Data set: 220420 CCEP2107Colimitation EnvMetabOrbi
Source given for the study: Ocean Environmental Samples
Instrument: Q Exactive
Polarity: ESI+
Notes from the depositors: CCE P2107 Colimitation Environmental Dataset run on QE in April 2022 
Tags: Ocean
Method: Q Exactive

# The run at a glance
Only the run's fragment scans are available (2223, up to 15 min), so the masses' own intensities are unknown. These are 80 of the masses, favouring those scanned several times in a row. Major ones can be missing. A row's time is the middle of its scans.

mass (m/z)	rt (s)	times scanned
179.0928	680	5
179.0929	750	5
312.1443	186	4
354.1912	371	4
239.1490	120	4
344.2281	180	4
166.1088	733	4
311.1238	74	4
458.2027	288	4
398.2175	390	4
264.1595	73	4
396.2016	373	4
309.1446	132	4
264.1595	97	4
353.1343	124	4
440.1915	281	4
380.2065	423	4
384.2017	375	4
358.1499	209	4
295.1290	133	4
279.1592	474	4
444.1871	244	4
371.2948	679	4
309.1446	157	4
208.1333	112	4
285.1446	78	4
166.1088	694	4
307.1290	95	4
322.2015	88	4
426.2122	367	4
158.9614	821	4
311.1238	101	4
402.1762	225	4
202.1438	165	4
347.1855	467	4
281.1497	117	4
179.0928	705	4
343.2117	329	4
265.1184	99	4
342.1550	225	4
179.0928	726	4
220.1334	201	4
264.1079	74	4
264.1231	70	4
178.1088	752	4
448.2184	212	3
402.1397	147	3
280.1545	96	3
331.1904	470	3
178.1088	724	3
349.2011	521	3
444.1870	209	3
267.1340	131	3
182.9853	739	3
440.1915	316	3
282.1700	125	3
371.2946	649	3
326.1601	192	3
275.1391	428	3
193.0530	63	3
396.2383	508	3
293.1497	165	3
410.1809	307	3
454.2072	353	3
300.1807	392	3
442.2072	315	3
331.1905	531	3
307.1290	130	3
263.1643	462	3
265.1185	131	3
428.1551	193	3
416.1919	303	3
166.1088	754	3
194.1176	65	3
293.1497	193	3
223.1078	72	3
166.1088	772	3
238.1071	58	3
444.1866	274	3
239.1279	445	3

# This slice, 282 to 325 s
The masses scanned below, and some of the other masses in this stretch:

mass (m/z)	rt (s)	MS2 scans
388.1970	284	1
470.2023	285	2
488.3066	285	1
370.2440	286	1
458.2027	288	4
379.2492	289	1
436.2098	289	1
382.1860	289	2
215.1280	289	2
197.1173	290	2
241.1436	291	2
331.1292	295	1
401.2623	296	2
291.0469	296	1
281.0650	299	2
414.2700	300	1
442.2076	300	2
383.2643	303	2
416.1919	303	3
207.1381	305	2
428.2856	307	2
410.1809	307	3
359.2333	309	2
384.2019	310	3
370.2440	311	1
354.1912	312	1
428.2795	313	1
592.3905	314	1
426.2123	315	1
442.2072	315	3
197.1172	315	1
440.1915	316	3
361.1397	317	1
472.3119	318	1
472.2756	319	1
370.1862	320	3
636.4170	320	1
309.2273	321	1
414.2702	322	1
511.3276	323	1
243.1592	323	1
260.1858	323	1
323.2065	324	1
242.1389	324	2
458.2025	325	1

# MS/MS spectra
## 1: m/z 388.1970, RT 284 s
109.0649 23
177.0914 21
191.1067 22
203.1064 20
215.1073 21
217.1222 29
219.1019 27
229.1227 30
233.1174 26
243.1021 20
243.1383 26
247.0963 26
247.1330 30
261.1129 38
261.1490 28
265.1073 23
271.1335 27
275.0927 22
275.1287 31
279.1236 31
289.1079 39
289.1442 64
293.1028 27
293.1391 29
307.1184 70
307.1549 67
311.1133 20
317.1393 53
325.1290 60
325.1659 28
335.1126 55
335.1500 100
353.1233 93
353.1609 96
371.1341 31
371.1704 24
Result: Likely formula C18H26O8 ([M+NH4]+, ion C18H30NO8+).
Assigned peaks:
- 371.1704 = C18H27O8+ (loss of NH3)
- 335.1500 = C18H23O6+ (loss of 2 H2O + NH3)
- 325.1290 = C16H21O7+
- 317.1393 = C18H21O5+
- 311.1133 = C15H19O7+
- 307.1549 = C17H23O5+
- 307.1184 = C16H19O6+
- 293.1391 = C16H21O5+
- 293.1028 = C15H17O6+
- 289.1442 = C17H21O4+
- 289.1079 = C16H17O5+
- 279.1236 = C15H19O5+
- 275.1287 = C16H19O4+
- 271.1335 = C17H19O3+
- 261.1490 = C16H21O3+
- 261.1129 = C15H17O4+
- 247.1330 = C15H19O3+
- 243.1383 = C16H19O2+
- 243.1021 = C15H15O3+
- 229.1227 = C15H17O2+
- 203.1064 = C13H15O2+
- 191.1067 = C12H15O2+
- 177.0914 = C11H13O2+
- 109.0649 = C7H9O+

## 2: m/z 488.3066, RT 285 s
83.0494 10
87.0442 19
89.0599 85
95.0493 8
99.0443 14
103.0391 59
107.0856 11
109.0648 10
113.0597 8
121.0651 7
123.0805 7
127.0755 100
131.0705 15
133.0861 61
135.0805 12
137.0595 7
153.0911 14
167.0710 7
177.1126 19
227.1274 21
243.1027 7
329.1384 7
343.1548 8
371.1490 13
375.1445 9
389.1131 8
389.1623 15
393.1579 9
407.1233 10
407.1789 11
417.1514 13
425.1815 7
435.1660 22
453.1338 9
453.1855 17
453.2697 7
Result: Likely formula C21H42O11 ([M+NH4]+, ion C21H46NO11+).
Assigned peaks:
- 453.2697 = C21H41O10+ (loss of H2O + NH3)
- 243.1027 = C15H15O3+
- 227.1274 = C12H19O4+
- 177.1126 = C8H17O4+
- 167.0710 = C9H11O3+
- 153.0911 = C9H13O2+
- 137.0595 = C8H9O2+
- 135.0805 = C9H11O+
- 133.0861 = C6H13O3+
- 131.0705 = C6H11O3+
- 127.0755 = C7H11O2+
- 123.0805 = C8H11O+
- 121.0651 = C8H9O+
- 113.0597 = C6H9O2+
- 109.0648 = C7H9O+
- 107.0856 = C8H11+
- 103.0391 = C4H7O3+
- 99.0443 = C5H7O2+
- 95.0493 = C6H7O+
- 89.0599 = C4H9O2+
- 87.0442 = C4H7O2+
- 83.0494 = C5H7O+

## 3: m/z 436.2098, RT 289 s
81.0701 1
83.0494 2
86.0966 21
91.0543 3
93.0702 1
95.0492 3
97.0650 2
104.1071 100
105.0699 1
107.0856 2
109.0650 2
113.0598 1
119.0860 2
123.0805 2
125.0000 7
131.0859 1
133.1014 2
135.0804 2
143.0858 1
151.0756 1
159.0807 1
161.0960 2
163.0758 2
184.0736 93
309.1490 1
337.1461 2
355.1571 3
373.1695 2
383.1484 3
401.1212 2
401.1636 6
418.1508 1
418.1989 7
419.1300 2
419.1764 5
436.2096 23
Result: Tentative composition C19H35NO8P+.
Assigned peaks:
- 436.2096 = C19H35NO8P+ (precursor)
- 418.1989 = C19H33NO7P+ (loss of H2O)
- 184.0736 = C5H15NO4P+
- 125.0000 = C2H6O4P+
- 104.1071 = C5H14NO+
- 86.0966 = C5H12N+

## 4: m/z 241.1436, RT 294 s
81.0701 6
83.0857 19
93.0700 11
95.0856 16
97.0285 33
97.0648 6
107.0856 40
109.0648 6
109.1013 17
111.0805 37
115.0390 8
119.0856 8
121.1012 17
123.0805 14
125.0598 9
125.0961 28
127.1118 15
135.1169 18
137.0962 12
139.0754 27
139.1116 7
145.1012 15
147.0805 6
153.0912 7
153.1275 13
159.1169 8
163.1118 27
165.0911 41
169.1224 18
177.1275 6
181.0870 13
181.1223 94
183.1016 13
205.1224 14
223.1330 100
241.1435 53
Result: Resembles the [M+H]+ spectrum of 2-((1S)-1-Hydroxypentyl)-4-methoxy-2,3-dihydropyran-6-one (CCCCC(O)C1CC(OC)=CC(=O)O1, m/z 215.1278); the precursor differs by +C2H2. (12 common, 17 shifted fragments) So [M+H]+ of C13H20O4. The formula is firmer than the structure.
Assigned peaks:
- 241.1435 = C13H21O4+ (precursor)
- 223.1330 = C13H19O3+ (loss of H2O)
- 205.1224 = C13H17O2+ (loss of 2 H2O)
- 183.1016 = C10H15O3+ (loss of C3H6O)
- 181.1223 = C11H17O2+ (loss of C2H4O2)
- 177.1275 = C12H17O+ (loss of CH2O2 + H2O)
- 169.1224 = C10H17O2+ (loss of C3H4O2)
- 165.0911 = C10H13O2+ (loss of C3H8O2)
- 163.1118 = C11H15O+ (loss of C2H6O3)
- 153.1275 = C10H17O+ (loss of C3H4O3)
- 147.0805 = C10H11O+
- 145.1012 = C11H13+
- 139.1116 = C9H15O+
- 139.0754 = C8H11O2+
- 137.0962 = C9H13O+
- 135.1169 = C10H15+
- 125.0961 = C8H13O+
- 123.0805 = C8H11O+
- 121.1012 = C9H13+
- 119.0856 = C9H11+
- 111.0805 = C7H11O+
- 109.1013 = C8H13+
- 109.0648 = C7H9O+
- 107.0856 = C8H11+
- 97.0648 = C6H9O+
- 95.0856 = C7H11+
- 93.0700 = C7H9+
- 83.0857 = C6H11+
- 81.0701 = C6H9+

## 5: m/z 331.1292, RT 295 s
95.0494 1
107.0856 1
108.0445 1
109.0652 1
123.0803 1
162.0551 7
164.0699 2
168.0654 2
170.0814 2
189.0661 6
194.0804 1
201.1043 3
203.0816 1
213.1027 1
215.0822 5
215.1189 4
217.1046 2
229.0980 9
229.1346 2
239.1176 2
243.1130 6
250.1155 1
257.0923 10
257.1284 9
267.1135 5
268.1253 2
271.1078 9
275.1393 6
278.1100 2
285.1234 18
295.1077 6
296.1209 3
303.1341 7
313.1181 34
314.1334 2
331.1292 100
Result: Ion formula C17H19N2O5+; adduct and structure open.
Assigned peaks:
- 331.1292 = C17H19N2O5+ (precursor)
- 313.1181 = C17H17N2O4+ (loss of H2O)
- 303.1341 = C16H19N2O4+ (loss of CO)
- 295.1077 = C17H15N2O3+ (loss of 2 H2O)
- 285.1234 = C16H17N2O3+ (loss of CH2O2)
- 275.1393 = C15H19N2O3+ (loss of C2O2)
- 271.1078 = C15H15N2O3+ (loss of C2H4O2)
- 267.1135 = C16H15N2O2+ (loss of CH2O2 + H2O)
- 257.1284 = C15H17N2O2+ (loss of C2H2O3)
- 257.0923 = C14H13N2O3+ (loss of C3H6O2)
- 243.1130 = C14H15N2O2+ (loss of C3H4O3)
- 239.1176 = C15H15N2O+ (loss of C2H4O4)
- 229.1346 = C14H17N2O+
- 229.0980 = C13H13N2O2+
- 215.1189 = C13H15N2O+
- 215.0822 = C12H11N2O2+
- 213.1027 = C13H13N2O+
- 203.0816 = C11H11N2O2+
- 189.0661 = C10H9N2O2+
- 170.0814 = C8H12NO3+
- 168.0654 = C8H10NO3+
- 164.0699 = C9H10NO2+
- 162.0551 = C9H8NO2+
- 108.0445 = C6H6NO+
- 107.0856 = C8H11+
- 95.0494 = C6H7O+

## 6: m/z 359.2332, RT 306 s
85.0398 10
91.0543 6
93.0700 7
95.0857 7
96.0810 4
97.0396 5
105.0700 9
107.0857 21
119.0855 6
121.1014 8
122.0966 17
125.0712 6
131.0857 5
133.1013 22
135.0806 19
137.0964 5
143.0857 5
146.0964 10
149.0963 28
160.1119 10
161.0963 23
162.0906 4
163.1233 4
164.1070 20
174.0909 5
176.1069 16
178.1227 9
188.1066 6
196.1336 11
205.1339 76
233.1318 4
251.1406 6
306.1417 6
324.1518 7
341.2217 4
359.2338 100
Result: Likely formula C21H30N2O3 ([M+H]+, ion C21H31N2O3+).
Assigned peaks:
- 359.2338 = C21H31N2O3+ (precursor)
- 341.2217 = C21H29N2O2+ (loss of H2O)
- 233.1318 = C18H17+
- 205.1339 = C12H17N2O+
- 196.1336 = C11H18NO2+
- 188.1066 = C12H14NO+
- 178.1227 = C11H16NO+
- 176.1069 = C11H14NO+
- 174.0909 = C11H12NO+
- 164.1070 = C10H14NO+
- 163.1233 = C10H15N2+
- 162.0906 = C10H12NO+
- 161.0963 = C11H13O+
- 160.1119 = C11H14N+
- 149.0963 = C10H13O+
- 146.0964 = C10H12N+
- 143.0857 = C11H11+
- 137.0964 = C9H13O+
- 135.0806 = C9H11O+
- 133.1013 = C10H13+
- 131.0857 = C10H11+
- 125.0712 = C6H9N2O+
- 122.0966 = C8H12N+
- 121.1014 = C9H13+
- 119.0855 = C9H11+
- 107.0857 = C8H11+
- 105.0700 = C8H9+
- 97.0396 = C4H5N2O+
- 96.0810 = C6H10N+
- 95.0857 = C7H11+
- 93.0700 = C7H9+
- 91.0543 = C7H7+
- 85.0398 = C3H5N2O+

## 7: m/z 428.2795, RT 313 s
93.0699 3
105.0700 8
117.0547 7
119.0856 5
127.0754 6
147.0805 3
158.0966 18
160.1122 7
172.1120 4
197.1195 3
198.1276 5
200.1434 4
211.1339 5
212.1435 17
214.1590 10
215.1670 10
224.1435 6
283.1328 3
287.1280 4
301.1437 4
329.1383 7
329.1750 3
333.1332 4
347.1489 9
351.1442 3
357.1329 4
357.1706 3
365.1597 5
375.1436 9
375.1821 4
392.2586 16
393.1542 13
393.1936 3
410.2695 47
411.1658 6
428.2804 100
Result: Tentative composition C26H38NO4+.
Assigned peaks:
- 428.2804 = C26H38NO4+ (precursor)
- 410.2695 = C26H36NO3+ (loss of H2O)
- 392.2586 = C26H34NO2+ (loss of 2 H2O)
- 329.1750 = C20H25O4+ (loss of C6H13N)
- 301.1437 = C18H21O4+
- 287.1280 = C17H19O4+
- 283.1328 = C18H19O3+
- 224.1435 = C16H18N+
- 215.1670 = C15H21N+•
- 214.1590 = C15H20N+
- 212.1435 = C15H18N+
- 211.1339 = C12H19O3+
- 200.1434 = C14H18N+
- 198.1276 = C14H16N+
- 172.1120 = C12H14N+
- 160.1122 = C11H14N+
- 158.0966 = C11H12N+
- 147.0805 = C10H11O+
- 127.0754 = C7H11O2+
- 119.0856 = C9H11+
- 117.0547 = C5H9O3+
- 105.0700 = C8H9+
- 93.0699 = C7H9+

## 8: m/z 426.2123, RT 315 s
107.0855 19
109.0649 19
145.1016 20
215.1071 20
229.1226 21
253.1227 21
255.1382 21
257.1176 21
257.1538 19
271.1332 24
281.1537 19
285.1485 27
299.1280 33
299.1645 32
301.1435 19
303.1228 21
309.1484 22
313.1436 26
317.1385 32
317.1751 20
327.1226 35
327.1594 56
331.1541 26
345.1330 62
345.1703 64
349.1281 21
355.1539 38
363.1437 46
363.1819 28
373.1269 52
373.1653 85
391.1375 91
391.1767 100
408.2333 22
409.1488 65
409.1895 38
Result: Likely formula C21H28O8 ([M+NH4]+, ion C21H32NO8+).
Assigned peaks:
- 373.1653 = C21H25O6+ (loss of 2 H2O + NH3)
- 363.1437 = C19H23O7+
- 355.1539 = C21H23O5+
- 349.1281 = C18H21O7+
- 345.1703 = C20H25O5+
- 345.1330 = C19H21O6+
- 331.1541 = C19H23O5+
- 327.1594 = C20H23O4+
- 327.1226 = C19H19O5+
- 317.1751 = C19H25O4+
- 317.1385 = C18H21O5+
- 313.1436 = C19H21O4+
- 309.1484 = C20H21O3+
- 301.1435 = C18H21O4+
- 299.1645 = C19H23O3+
- 299.1280 = C18H19O4+
- 285.1485 = C18H21O3+
- 281.1537 = C19H21O2+
- 257.1538 = C17H21O2+
- 229.1226 = C15H17O2+
- 215.1071 = C14H15O2+
- 145.1016 = C11H13+
- 109.0649 = C7H9O+
- 107.0855 = C8H11+

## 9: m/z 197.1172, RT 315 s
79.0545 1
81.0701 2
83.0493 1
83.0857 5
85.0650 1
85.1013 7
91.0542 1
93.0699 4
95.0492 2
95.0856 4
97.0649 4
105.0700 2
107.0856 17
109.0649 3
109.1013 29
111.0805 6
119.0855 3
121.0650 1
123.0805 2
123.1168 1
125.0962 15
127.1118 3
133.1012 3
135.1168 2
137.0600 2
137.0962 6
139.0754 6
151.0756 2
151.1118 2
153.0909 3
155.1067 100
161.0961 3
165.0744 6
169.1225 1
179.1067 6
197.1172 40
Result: Ion formula C11H17O3+; adduct and structure open.
Assigned peaks:
- 197.1172 = C11H17O3+ (precursor)
- 179.1067 = C11H15O2+ (loss of H2O)
- 155.1067 = C9H15O2+ (loss of C2H2O)
- 139.0754 = C8H11O2+ (loss of C3H6O)
- 137.0962 = C9H13O+ (loss of C2H4O2)
- 125.0962 = C8H13O+ (loss of C3H4O2)
- 111.0805 = C7H11O+ (loss of C4H6O2)
- 109.1013 = C8H13+ (loss of C3H4O3)
- 107.0856 = C8H11+ (loss of C3H6O3)
- 85.1013 = C6H13+
- 83.0857 = C6H11+

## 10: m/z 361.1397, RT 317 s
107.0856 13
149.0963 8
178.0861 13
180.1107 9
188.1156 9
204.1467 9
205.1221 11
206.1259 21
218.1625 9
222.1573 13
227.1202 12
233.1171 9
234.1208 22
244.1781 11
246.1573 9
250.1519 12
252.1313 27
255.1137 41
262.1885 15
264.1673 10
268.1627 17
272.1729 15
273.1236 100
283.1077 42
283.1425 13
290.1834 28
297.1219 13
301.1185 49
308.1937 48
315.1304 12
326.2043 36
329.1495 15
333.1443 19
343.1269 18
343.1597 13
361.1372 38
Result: Tentative composition C18H21N2O6+.

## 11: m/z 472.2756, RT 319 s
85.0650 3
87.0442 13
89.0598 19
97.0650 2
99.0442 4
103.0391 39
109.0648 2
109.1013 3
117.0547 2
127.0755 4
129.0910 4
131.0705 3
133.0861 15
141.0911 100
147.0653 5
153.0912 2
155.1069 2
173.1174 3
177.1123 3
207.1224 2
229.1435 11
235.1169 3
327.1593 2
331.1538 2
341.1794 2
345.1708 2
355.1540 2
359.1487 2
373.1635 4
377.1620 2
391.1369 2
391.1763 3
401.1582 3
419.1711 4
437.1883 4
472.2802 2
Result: Likely formula C20H38O11 ([M+NH4]+, ion C20H42NO11+).
Assigned peaks:
- 472.2802 = C20H42NO11+ (precursor)
- 229.1435 = C12H21O4+
- 147.0653 = C6H11O4+
- 141.0911 = C8H13O2+
- 133.0861 = C6H13O3+
- 103.0391 = C4H7O3+
- 89.0598 = C4H9O2+
- 87.0442 = C4H7O2+

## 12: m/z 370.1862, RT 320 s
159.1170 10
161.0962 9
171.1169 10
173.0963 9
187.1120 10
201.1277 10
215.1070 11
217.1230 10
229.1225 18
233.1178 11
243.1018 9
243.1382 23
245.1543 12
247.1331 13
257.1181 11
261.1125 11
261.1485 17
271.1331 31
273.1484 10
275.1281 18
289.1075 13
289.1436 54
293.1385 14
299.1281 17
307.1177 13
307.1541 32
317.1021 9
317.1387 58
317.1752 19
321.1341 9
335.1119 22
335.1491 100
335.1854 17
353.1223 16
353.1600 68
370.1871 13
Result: Likely formula C18H24O7 ([M+NH4]+, ion C18H28NO7+).
Assigned peaks:
- 370.1871 = C18H28NO7+ (precursor)
- 353.1600 = C18H25O7+ (loss of NH3)
- 335.1491 = C18H23O6+ (loss of H2O + NH3)
- 321.1341 = C17H21O6+
- 317.1387 = C18H21O5+ (loss of 2 H2O + NH3)
- 307.1541 = C17H23O5+ (loss of CH5NO2)
- 307.1177 = C16H19O6+
- 299.1281 = C18H19O4+
- 293.1385 = C16H21O5+ (loss of C2H7NO2)
- 289.1436 = C17H21O4+
- 289.1075 = C16H17O5+
- 275.1281 = C16H19O4+
- 273.1484 = C17H21O3+
- 271.1331 = C17H19O3+
- 261.1485 = C16H21O3+
- 261.1125 = C15H17O4+
- 257.1181 = C16H17O3+
- 247.1331 = C15H19O3+
- 245.1543 = C16H21O2+
- 243.1382 = C16H19O2+
- 243.1018 = C15H15O3+
- 233.1178 = C14H17O3+
- 229.1225 = C15H17O2+
- 217.1230 = C14H17O2+
- 201.1277 = C14H17O+
- 187.1120 = C13H15O+
- 173.0963 = C12H13O+
- 171.1169 = C13H15+
- 161.0962 = C11H13O+
- 159.1170 = C12H15+

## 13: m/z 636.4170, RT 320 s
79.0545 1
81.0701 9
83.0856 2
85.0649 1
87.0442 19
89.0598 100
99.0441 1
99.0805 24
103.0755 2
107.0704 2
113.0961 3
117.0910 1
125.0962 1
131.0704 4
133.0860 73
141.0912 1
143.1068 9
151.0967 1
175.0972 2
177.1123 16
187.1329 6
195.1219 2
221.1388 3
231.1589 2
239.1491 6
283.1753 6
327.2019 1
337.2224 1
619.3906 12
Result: Likely formula C28H58O14 ([M+NH4]+, ion C28H62NO14+).
Assigned peaks:
- 619.3906 = C28H59O14+ (loss of NH3)
- 283.1753 = C12H27O7+
- 239.1491 = C10H23O6+
- 187.1329 = C10H19O3+
- 177.1123 = C8H17O4+
- 143.1068 = C8H15O2+
- 133.0860 = C6H13O3+
- 131.0704 = C6H11O3+
- 99.0805 = C6H11O+
- 89.0598 = C4H9O2+
- 87.0442 = C4H7O2+
- 81.0701 = C6H9+

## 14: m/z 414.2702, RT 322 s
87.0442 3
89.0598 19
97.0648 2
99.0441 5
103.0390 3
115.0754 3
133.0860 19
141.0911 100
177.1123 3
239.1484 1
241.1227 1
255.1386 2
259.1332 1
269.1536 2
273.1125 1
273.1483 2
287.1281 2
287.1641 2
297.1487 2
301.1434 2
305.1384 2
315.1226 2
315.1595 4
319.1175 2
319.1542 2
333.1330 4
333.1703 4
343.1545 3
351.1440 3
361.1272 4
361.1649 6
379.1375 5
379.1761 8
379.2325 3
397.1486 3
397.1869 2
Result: Likely formula C18H36O9 ([M+NH4]+, ion C18H40NO9+).
Assigned peaks:
- 141.0911 = C8H13O2+
- 133.0860 = C6H13O3+
- 99.0441 = C5H7O2+
- 89.0598 = C4H9O2+

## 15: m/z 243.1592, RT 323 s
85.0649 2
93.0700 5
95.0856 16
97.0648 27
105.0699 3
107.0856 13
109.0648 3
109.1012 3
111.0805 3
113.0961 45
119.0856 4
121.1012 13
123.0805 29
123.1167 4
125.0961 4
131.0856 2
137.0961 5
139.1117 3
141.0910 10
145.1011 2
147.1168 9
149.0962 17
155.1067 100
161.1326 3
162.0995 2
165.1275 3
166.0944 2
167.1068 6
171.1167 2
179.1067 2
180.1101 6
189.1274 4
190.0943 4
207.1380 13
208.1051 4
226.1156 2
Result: Likely formula C13H22O4 ([M+H]+, ion C13H23O4+).
Assigned peaks:
- 207.1380 = C13H19O2+ (loss of 2 H2O)
- 189.1274 = C13H17O+ (loss of 3 H2O)
- 167.1068 = C10H15O2+ (loss of C3H8O2)
- 155.1067 = C9H15O2+ (loss of C4H8O2)
- 149.0962 = C10H13O+
- 147.1168 = C11H15+
- 141.0910 = C8H13O2+
- 137.0961 = C9H13O+
- 125.0961 = C8H13O+
- 123.1167 = C9H15+
- 123.0805 = C8H11O+
- 121.1012 = C9H13+
- 113.0961 = C7H13O+
- 107.0856 = C8H11+
- 97.0648 = C6H9O+
- 95.0856 = C7H11+
- 93.0700 = C7H9+

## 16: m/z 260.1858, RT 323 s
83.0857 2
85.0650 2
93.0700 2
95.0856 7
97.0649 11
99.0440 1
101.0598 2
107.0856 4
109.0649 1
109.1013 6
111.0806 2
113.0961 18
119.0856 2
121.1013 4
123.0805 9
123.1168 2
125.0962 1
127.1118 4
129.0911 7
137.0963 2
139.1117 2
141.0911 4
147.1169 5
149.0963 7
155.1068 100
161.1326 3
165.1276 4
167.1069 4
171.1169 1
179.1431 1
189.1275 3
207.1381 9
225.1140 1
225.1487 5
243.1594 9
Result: Appears at about the same time as scan 15, and together they fit one molecule, C13H22O4, as [M+H]+ there and [M+NH4]+ here. The ion is then C13H26NO4+.
Assigned peaks:
- 243.1594 = C13H23O4+ (loss of NH3)
- 225.1487 = C13H21O3+ (loss of H2O + NH3)
- 207.1381 = C13H19O2+ (loss of 2 H2O + NH3)
- 155.1068 = C9H15O2+
- 149.0963 = C10H13O+
- 147.1169 = C11H15+
- 141.0911 = C8H13O2+
- 129.0911 = C7H13O2+
- 123.0805 = C8H11O+
- 121.1013 = C9H13+
- 113.0961 = C7H13O+
- 109.1013 = C8H13+
- 97.0649 = C6H9O+
- 95.0856 = C7H11+

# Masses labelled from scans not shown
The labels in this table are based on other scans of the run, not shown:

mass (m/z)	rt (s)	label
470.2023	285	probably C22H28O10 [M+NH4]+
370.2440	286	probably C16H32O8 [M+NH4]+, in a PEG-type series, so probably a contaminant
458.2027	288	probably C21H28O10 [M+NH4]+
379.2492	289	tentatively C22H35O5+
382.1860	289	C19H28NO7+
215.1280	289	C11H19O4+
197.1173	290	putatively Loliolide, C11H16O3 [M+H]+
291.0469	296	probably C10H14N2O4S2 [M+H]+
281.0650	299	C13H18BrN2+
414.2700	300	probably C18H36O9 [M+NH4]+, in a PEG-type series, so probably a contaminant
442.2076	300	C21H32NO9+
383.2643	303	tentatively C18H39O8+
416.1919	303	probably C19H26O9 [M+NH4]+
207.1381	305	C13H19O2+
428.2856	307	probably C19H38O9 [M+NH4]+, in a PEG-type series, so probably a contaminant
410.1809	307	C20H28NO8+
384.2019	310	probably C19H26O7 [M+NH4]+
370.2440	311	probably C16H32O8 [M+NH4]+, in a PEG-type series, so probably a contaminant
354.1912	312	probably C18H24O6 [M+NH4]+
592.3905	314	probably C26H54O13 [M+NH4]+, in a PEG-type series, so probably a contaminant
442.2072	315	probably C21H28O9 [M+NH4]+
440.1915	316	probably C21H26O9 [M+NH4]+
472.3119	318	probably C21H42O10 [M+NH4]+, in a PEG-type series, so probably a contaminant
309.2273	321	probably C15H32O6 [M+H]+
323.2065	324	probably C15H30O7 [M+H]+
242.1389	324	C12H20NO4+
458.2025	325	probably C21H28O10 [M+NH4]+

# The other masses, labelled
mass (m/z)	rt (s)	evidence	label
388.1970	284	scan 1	probably C18H26O8 [M+NH4]+
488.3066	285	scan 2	probably C21H42O11 [M+NH4]+
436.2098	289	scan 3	tentatively C19H35NO8P+
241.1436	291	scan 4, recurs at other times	probably C13H20O4 [M+H]+ (perhaps background, or a peak's tail)
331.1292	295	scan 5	C17H19N2O5+
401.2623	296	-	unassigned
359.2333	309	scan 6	probably C21H30N2O3 [M+H]+
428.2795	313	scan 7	tentatively C26H38NO4+
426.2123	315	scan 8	probably C21H28O8 [M+NH4]+
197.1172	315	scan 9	C11H17O3+
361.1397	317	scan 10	tentatively C18H21N2O6+
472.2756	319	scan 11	probably C20H38O11 [M+NH4]+, in a PEG-type series, so probably a contaminant
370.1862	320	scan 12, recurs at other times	probably C18H24O7 [M+NH4]+ (perhaps background, or a peak's tail)
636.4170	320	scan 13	probably C28H58O14 [M+NH4]+, in a PEG-type series, so probably a contaminant
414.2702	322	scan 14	probably C18H36O9 [M+NH4]+, in a PEG-type series, so probably a contaminant
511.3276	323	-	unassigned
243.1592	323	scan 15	probably C13H22O4 [M+H]+
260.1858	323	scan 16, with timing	probably [M+NH4]+ of the molecule that gives 243.1592 (C13H22O4)

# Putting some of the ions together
- At 323 s, 2 masses probably come from one molecule, C13H22O4: 243.1592 [M+H]+ and 260.1858 [M+NH4]+.